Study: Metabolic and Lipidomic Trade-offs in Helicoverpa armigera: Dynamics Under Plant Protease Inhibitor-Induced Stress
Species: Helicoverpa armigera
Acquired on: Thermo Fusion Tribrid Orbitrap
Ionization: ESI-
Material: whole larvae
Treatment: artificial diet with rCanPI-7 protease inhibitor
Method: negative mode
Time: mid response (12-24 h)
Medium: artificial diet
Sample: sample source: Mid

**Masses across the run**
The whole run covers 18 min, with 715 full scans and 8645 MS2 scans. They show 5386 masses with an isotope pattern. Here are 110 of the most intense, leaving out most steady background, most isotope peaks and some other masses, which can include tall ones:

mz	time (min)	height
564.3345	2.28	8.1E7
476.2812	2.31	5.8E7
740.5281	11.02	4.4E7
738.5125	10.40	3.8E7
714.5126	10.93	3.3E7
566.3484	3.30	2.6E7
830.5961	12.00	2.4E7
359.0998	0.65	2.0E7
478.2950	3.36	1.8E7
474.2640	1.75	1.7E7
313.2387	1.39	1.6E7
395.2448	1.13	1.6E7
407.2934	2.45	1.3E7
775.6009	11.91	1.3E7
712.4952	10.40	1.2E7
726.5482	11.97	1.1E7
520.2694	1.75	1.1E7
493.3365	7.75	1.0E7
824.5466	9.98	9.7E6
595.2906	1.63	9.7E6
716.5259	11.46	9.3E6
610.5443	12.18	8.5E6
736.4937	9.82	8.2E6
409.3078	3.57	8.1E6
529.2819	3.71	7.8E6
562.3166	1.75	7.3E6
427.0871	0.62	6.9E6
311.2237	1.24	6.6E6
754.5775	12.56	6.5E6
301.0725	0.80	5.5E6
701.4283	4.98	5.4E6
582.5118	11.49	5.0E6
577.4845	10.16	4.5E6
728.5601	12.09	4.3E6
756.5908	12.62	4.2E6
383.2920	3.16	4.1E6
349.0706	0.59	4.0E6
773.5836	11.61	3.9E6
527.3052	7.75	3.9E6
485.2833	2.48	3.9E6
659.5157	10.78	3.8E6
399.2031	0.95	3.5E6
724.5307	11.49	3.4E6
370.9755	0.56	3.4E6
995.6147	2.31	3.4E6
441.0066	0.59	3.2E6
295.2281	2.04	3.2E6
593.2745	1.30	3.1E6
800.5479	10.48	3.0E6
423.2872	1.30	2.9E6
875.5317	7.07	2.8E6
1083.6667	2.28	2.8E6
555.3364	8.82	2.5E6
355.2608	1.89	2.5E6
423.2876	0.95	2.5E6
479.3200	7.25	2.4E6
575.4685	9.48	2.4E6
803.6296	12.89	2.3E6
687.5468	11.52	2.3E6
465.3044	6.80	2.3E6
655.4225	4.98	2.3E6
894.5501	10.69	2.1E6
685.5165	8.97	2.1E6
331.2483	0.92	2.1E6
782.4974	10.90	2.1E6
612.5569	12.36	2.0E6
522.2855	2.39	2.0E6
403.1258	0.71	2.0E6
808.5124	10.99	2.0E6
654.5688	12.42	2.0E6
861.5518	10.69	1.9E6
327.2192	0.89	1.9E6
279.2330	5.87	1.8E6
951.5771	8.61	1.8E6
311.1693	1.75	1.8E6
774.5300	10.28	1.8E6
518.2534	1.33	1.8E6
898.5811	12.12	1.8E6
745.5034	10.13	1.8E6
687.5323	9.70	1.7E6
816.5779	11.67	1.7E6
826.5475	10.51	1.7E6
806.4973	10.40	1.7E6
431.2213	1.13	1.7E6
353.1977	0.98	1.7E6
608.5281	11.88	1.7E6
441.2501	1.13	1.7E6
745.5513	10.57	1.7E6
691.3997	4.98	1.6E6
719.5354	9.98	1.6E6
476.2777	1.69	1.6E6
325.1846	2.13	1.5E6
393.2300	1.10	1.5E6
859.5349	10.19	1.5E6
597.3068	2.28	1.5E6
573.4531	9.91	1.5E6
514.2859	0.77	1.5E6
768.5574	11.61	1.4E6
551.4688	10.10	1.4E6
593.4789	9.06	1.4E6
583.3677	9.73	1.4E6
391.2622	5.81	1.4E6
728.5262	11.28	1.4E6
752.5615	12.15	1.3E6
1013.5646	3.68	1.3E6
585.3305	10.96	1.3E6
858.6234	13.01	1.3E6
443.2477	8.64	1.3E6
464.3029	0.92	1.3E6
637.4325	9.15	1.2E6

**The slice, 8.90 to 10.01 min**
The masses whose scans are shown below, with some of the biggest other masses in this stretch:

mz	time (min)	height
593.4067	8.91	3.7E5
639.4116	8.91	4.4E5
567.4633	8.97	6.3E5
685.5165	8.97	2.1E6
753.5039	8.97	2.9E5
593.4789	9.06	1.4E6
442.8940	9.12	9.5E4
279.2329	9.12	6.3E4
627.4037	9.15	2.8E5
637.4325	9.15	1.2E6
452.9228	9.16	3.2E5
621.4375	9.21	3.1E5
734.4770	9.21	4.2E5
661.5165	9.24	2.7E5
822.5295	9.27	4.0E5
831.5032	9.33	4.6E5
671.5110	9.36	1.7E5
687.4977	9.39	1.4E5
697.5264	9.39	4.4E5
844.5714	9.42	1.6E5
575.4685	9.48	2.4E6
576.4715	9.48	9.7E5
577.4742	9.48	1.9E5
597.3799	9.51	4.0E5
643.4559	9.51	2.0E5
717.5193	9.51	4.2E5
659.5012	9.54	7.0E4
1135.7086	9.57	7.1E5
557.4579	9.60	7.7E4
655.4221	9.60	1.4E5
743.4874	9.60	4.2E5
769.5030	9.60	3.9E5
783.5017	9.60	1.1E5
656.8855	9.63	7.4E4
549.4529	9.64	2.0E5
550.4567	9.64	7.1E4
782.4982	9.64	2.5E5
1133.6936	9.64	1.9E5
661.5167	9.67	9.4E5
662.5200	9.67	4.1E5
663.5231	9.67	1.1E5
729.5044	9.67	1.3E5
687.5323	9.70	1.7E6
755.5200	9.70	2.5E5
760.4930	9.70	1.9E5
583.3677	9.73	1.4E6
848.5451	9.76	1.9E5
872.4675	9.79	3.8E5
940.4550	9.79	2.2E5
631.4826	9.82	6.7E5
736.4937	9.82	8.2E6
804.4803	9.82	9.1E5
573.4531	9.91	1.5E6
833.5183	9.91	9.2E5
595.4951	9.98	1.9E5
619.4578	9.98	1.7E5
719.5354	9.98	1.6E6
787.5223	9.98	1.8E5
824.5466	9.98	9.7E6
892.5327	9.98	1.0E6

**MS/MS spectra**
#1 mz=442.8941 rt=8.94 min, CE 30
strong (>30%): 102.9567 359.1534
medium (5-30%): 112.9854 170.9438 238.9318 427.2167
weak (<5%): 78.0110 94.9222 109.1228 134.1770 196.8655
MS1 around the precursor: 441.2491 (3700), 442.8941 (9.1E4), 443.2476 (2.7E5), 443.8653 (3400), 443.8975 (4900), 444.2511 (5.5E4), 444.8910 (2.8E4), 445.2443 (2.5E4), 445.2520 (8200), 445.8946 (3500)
Reads as inorganic or metal-containing ion. The spectrum may be mixed.

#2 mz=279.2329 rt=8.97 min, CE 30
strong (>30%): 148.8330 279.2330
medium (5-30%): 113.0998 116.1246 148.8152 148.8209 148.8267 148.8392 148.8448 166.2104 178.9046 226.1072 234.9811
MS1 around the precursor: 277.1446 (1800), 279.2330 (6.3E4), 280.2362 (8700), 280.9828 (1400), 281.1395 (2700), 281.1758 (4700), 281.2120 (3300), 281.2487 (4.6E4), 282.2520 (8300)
The ion is C18H31O2-. Possibly formed in the source. Much of the strong signal is not assigned to this ion.

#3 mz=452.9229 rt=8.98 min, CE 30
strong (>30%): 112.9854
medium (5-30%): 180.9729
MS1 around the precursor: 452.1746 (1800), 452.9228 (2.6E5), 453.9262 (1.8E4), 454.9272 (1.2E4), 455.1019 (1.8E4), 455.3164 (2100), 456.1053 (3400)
Reads as salt cluster ion (C7H7O14Na6-).

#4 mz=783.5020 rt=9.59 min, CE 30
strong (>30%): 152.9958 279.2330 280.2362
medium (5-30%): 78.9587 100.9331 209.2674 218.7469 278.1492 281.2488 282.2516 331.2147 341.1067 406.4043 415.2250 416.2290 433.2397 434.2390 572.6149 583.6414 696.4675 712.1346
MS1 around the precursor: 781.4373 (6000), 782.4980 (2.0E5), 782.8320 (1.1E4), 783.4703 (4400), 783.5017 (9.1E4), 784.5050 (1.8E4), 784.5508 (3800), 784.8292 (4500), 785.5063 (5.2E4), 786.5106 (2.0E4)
Probably PS 36:4, C42H74NO10P, as [M-H]-. The selected precursor is its M+1 isotope peak.

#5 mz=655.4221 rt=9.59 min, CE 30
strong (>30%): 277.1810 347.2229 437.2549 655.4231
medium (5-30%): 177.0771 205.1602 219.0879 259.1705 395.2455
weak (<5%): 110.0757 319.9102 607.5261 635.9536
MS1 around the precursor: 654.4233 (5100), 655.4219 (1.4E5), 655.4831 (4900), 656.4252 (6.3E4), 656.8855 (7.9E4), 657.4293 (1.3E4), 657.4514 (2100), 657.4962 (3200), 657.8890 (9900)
Tentatively CC(C)(C)c1cc(CCC(=O)OCC(CO)(CO)COC(=O)CCc2cc(C(C)(C)C)c(O)c(C(C)(C)C)c2)cc(C(C)(C)C)c1O or a related isomer (C39H60O8, [M-H]-). Class: Benzene and substituted derivatives.
Chance of each structure for C39H60O8 [M-H]-: CC(C)(C)c1cc(CCC(=O)OCC(CO)(CO)COC(=O)CCc2cc(C(C)(C)C)c(O)c(C(C)(C)C)c2)cc(C(C)(C)C)c1O (38%); other (62%)
Assigned peaks: 177.0771 C7H13O5-; 205.1602 C14H21O-; 219.0879 C9H15O6-; 259.1705 C17H23O2-; 277.1810 C17H25O3-; 347.2229 C21H31O4-; 395.2455 C22H35O6-; 437.2549 C24H37O7-; 655.4231 C39H59O8- (precursor)

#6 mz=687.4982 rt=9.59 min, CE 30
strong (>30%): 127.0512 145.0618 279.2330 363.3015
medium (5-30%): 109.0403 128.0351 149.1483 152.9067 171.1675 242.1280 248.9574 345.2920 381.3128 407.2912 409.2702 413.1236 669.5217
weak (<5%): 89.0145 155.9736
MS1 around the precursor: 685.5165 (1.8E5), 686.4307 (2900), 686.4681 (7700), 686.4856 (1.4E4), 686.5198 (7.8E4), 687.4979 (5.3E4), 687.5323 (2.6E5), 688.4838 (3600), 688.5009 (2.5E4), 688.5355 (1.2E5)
Formula candidates: C37H71N2O7S- 0.28; C40H67N2O7- 0.16. The spectrum may be mixed.

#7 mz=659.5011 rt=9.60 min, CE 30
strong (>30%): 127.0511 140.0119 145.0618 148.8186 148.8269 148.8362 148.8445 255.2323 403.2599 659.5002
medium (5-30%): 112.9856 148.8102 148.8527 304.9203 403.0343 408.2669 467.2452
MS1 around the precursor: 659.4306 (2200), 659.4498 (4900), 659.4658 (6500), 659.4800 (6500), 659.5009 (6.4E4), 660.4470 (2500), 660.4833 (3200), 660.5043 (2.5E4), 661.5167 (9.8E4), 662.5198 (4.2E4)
Formula candidates: C39H67N2O6- 0.26.

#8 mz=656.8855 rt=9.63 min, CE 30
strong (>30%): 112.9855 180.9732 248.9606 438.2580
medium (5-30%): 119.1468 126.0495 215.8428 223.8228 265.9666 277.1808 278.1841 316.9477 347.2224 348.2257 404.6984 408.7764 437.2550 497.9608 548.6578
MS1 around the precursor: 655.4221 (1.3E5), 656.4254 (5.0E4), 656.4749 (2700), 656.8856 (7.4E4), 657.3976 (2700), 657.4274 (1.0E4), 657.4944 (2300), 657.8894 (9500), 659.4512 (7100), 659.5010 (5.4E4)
Reads as salt cluster ion (C10H10O20Na9-).

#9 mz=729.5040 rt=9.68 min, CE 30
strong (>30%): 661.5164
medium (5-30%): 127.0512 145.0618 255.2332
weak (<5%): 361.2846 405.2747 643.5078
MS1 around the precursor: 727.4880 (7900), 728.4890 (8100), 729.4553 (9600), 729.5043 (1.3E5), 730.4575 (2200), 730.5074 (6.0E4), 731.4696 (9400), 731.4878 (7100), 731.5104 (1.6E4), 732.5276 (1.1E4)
Tentative composition C40H70N2NaO8-. This ion alone may not settle the call.
Assigned peaks: 127.0512 C5H7N2O2-; 145.0618 C5H9N2O3-; 255.2332 C16H31O2-; 643.5078 C39H67N2O5-

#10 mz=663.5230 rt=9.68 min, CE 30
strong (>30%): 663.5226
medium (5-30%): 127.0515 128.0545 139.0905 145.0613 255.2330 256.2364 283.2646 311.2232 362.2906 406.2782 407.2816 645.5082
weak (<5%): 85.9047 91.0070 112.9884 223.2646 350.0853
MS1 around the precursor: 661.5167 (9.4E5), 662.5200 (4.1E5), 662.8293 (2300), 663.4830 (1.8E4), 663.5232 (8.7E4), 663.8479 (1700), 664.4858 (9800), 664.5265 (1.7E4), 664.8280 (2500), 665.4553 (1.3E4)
Tentative composition C39H69N2O6-. The selected precursor is its M+2 isotope peak.

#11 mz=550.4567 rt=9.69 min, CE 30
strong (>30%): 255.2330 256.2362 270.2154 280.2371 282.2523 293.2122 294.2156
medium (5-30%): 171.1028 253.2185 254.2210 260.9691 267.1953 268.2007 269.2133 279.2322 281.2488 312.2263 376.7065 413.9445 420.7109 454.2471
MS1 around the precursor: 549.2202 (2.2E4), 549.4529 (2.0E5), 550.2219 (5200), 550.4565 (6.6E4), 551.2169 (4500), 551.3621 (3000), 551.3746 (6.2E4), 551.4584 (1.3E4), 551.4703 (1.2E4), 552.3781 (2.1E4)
The ion is C34H61O5-. The selected precursor is its M+1 isotope peak.

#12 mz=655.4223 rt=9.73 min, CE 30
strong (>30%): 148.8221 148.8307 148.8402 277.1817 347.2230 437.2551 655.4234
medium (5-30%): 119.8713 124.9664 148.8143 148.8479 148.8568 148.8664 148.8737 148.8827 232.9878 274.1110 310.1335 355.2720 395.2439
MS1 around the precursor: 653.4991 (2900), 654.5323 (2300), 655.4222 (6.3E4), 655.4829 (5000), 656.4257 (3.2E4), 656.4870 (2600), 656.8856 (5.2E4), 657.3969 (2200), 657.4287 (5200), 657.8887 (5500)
Tentative composition C39H59O8-. This spectrum alone may not be enough to confirm it.

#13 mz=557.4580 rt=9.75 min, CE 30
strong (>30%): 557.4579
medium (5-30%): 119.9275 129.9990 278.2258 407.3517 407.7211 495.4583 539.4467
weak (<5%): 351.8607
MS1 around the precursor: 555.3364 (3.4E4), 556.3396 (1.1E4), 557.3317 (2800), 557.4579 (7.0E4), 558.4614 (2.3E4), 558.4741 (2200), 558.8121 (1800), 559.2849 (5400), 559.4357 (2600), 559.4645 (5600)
Tentative composition C36H61O4-.
Chance of each structure for C36H62O4 [M-H]-: CCCCCC1C=CC2C(C=CC(CCCCCCCC(=O)O)C2CCCCCCCC(=O)O)C1CCCCC (20%); CCCCCC1C=C2C(C=CC(CCCCCCCC(=O)O)C2CCCCCCCC(=O)O)CC1CCCCC (9%); CCCCCCC1C=C2C(C=CC(CCCCCCCC(=O)O)C2CCCCCCCC(=O)O)CC1CCCC (4%); CCCCCCC1C=CC2(CCCCCCC2C(=O)O)C(C=CCCCCCCCC(=O)O)C1CCCCCC (4%); other (63%)
Assigned peaks: 278.2258 C18H30O2-•; 407.3517 C26H47O3-; 495.4583 C35H59O-; 539.4467 C36H59O3-; 557.4579 C36H61O4- (precursor)

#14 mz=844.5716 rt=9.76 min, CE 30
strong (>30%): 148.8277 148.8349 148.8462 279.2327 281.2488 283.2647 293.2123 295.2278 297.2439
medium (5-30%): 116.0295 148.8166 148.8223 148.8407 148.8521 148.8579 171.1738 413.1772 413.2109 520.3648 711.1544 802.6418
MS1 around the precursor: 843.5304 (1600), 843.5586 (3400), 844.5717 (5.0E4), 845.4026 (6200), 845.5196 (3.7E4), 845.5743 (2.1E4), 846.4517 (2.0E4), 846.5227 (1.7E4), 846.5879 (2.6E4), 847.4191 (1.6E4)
Probably PC 36:3;O, C44H82NO9P, as [M+HCOO]-.
Assigned peaks: 279.2327 C18H31O2-; 281.2488 C18H33O2-; 283.2647 C18H35O2-; 293.2123 C18H29O3-; 295.2278 C18H31O3-; 297.2439 C18H33O3-; 413.1772 C27H25O4-; 520.3648 C30H50NO6-

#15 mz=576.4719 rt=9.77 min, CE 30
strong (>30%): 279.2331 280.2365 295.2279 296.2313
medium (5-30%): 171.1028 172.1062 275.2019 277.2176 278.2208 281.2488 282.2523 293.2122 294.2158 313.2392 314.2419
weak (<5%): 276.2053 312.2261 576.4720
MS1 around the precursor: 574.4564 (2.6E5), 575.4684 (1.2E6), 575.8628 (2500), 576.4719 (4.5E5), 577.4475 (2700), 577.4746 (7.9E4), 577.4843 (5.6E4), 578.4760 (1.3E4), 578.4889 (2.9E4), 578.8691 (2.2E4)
Ion C36H63O5-, likely [M-H]- of C36H64O5; structure open. Class: Fatty Acyls. The selected precursor is its M+1 isotope peak.

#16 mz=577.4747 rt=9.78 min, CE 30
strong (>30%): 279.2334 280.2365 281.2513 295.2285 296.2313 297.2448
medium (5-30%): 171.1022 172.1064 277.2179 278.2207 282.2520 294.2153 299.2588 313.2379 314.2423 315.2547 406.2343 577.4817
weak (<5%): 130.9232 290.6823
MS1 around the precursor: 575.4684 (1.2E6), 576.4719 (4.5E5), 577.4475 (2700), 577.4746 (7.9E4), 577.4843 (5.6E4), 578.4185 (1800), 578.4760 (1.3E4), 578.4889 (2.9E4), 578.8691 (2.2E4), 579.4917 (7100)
Ion C36H63O5-, likely [M-H]- of C36H64O5; structure open. The selected precursor is its M+2 isotope peak.

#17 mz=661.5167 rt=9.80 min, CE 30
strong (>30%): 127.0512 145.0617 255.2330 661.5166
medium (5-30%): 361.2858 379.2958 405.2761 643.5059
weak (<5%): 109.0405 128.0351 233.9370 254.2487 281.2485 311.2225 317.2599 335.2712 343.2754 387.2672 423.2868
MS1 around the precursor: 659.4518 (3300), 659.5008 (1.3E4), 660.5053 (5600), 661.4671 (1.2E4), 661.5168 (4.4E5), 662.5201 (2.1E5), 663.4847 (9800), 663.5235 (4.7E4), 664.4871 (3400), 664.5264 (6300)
Tentative composition C39H69N2O6-.
Assigned peaks: 109.0405 C5H5N2O-; 127.0512 C5H7N2O2-; 128.0351 C5H6NO3-; 145.0617 C5H9N2O3-; 254.2487 C16H32NO-; 255.2330 C16H31O2-; 281.2485 C18H33O2-; 311.2225 C18H31O4-; 317.2599 C20H33N2O-; 335.2712 C20H35N2O2-; 343.2754 C22H35N2O-; 361.2858 C22H37N2O2-; 379.2958 C22H39N2O3-; 405.2761 C23H37N2O4-; 423.2868 C23H39N2O5-; 643.5059 C39H67N2O5-; 661.5166 C39H69N2O6- (precursor)

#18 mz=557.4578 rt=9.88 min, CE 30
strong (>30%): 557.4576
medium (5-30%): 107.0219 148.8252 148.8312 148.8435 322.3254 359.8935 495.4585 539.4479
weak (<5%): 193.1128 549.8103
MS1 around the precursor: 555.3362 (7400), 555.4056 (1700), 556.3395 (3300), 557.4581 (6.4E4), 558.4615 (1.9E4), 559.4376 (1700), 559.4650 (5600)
Tentative composition C36H61O4-.

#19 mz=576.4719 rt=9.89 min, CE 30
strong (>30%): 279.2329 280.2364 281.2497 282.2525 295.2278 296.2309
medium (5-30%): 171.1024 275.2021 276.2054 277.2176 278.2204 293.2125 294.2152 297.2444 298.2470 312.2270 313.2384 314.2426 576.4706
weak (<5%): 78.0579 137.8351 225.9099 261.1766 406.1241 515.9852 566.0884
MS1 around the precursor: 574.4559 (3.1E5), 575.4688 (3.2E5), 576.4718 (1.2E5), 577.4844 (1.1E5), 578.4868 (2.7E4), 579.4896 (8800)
Tentative composition C36H63O5-. The selected precursor is its M+1 isotope peak.

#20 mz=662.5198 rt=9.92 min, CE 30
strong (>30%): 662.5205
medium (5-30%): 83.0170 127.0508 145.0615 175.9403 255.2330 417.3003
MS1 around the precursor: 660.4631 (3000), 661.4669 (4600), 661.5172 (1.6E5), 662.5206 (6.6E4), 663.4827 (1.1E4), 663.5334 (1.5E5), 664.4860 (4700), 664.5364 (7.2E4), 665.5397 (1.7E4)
Tentative composition C39H69N2O6-. The selected precursor is its M+1 isotope peak.

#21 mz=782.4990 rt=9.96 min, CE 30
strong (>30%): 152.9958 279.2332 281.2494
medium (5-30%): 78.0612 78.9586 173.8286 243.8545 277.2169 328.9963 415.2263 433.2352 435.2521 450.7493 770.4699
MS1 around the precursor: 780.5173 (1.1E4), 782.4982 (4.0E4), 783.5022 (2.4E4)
The ion is C42H73NO10P-. Class: Glycerophospholipids.
Assigned peaks: 78.9586 O3P-; 152.9958 C3H6O5P-; 277.2169 C18H29O2-; 279.2332 C18H31O2-; 281.2494 C18H33O2-; 433.2352 C21H38O7P-; 435.2521 C21H40O7P-

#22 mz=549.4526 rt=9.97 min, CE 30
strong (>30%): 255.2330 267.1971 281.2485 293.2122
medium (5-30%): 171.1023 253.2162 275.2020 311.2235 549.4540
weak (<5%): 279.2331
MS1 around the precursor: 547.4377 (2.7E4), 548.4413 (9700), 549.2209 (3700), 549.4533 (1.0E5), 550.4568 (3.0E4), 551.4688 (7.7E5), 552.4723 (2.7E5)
The ion is C34H61O5-.
Assigned peaks: 171.1023 C9H15O3-; 253.2162 C16H29O2-; 255.2330 C16H31O2-; 267.1971 C16H27O3-; 275.2020 C18H27O2-; 279.2331 C18H31O2-; 281.2485 C18H33O2-; 293.2122 C18H29O3-; 311.2235 C18H31O4-; 549.4540 C34H61O5- (precursor)

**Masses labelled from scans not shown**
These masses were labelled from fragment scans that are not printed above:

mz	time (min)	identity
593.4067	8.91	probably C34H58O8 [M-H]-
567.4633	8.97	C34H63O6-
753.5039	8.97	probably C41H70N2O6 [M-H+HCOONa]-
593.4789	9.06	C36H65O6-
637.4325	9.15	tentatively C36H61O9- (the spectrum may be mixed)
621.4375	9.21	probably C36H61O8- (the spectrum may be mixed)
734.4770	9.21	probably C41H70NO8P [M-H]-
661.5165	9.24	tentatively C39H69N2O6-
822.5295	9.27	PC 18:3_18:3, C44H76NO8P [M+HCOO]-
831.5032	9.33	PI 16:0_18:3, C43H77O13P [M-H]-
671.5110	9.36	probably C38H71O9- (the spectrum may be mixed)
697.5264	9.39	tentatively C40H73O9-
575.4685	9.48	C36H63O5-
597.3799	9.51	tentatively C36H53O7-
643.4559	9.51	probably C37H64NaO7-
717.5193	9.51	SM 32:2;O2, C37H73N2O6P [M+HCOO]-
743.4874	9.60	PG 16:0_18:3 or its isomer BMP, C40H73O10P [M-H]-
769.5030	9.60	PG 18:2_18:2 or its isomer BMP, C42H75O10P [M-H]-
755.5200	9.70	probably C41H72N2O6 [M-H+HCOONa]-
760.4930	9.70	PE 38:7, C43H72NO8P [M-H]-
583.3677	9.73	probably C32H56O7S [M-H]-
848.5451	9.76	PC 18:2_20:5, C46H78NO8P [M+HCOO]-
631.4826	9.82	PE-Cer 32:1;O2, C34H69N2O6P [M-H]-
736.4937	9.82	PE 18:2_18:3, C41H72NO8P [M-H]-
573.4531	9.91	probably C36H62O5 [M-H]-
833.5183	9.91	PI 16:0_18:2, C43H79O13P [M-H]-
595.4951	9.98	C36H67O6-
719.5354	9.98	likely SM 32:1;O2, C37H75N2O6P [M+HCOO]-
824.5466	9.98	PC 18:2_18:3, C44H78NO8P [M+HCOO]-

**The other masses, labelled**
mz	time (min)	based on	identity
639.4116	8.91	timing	probably [M+HCOO]- of the molecule that gives 593.4067 (C34H58O8)
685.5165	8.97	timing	probably [M-H]- of the molecule that gives 753.5039 (C41H70N2O6)
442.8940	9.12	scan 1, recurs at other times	probably an inorganic or metal-containing ion (perhaps background, or a peak's tail)
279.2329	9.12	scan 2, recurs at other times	probably C18H31O2- (the spectrum may be mixed) (perhaps background, or a peak's tail)
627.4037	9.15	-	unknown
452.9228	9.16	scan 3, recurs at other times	probably a salt cluster ion (perhaps background, or a peak's tail)
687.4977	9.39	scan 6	unknown
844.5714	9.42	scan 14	likely PC 36:3;O, C44H82NO9P [M+HCOO]-
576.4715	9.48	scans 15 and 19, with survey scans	probably an isotope peak of 575.4685
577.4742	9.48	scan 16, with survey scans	probably an isotope peak of 575.4685
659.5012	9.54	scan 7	unknown
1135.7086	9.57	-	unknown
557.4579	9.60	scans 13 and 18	tentatively C36H61O4-
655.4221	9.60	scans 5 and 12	tentatively CC(C)(C)c1cc(CCC(=O)OCC(CO)(CO)COC(=O)CCc2cc(C(C)(C)C)c(O)c(C(C)(C)C)c2)cc(C(C)(C)C)c1O or an isomer, C39H60O8 [M-H]-, usually a lab contaminant
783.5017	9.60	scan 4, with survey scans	probably an isotope peak of 782.4982
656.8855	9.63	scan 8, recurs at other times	probably a salt cluster ion (perhaps background, or a peak's tail)
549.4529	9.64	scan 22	C34H61O5-
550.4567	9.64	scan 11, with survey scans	probably an isotope peak of 549.4529
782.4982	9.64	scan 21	C42H73NO10P-
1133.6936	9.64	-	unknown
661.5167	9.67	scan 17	tentatively C39H69N2O6-
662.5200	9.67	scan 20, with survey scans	probably an isotope peak of 661.5167
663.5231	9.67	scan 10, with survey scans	probably an isotope peak of 661.5167
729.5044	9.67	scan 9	tentatively C40H70N2NaO8-
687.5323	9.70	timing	probably [M-H]- of the molecule that gives 755.5200 (C41H72N2O6)
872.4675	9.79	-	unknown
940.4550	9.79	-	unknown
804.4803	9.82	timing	probably [M-H+HCOONa]- of the molecule that gives 736.4937 (PE 18:2_18:3)
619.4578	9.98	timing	probably [M+HCOO]- of the molecule that gives 573.4531 (C36H62O5)
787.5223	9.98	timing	probably [M+HCOO+HCOONa]- of the molecule that gives 719.5354 (likely SM 32:1;O2)
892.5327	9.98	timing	probably [M+HCOO+HCOONa]- of the molecule that gives 824.5466 (PC 18:2_18:3)

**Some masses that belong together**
- At 8.91 min, 2 masses probably come from one molecule, C34H58O8: 593.4067 [M-H]- and 639.4116 [M+HCOO]-.
- At 8.97 min, 2 masses probably come from one molecule, C41H70N2O6: 753.5039 [M-H+HCOONa]- and 685.5165 [M-H]-.
- At 9.70 min, 2 masses probably come from one molecule, C41H72N2O6: 755.5200 [M-H+HCOONa]- and 687.5323 [M-H]-.
- At 9.82 min, 2 masses probably come from one molecule, PE 18:2_18:3 (C41H72NO8P): 736.4937 [M-H]- and 804.4803 [M-H+HCOONa]-.
- At 9.91 min, 2 masses probably come from one molecule, C36H62O5: 573.4531 [M-H]- and 619.4578 [M+HCOO]-.
- At 9.98 min, 2 masses probably come from one molecule, PC 18:2_18:3 (C44H78NO8P): 824.5466 [M+HCOO]- and 892.5327 [M+HCOO+HCOONa]-.
- At 9.98 min, 2 masses probably come from one molecule, likely SM 32:1;O2 (C37H75N2O6P): 719.5354 [M+HCOO]- and 787.5223 [M+HCOO+HCOONa]-.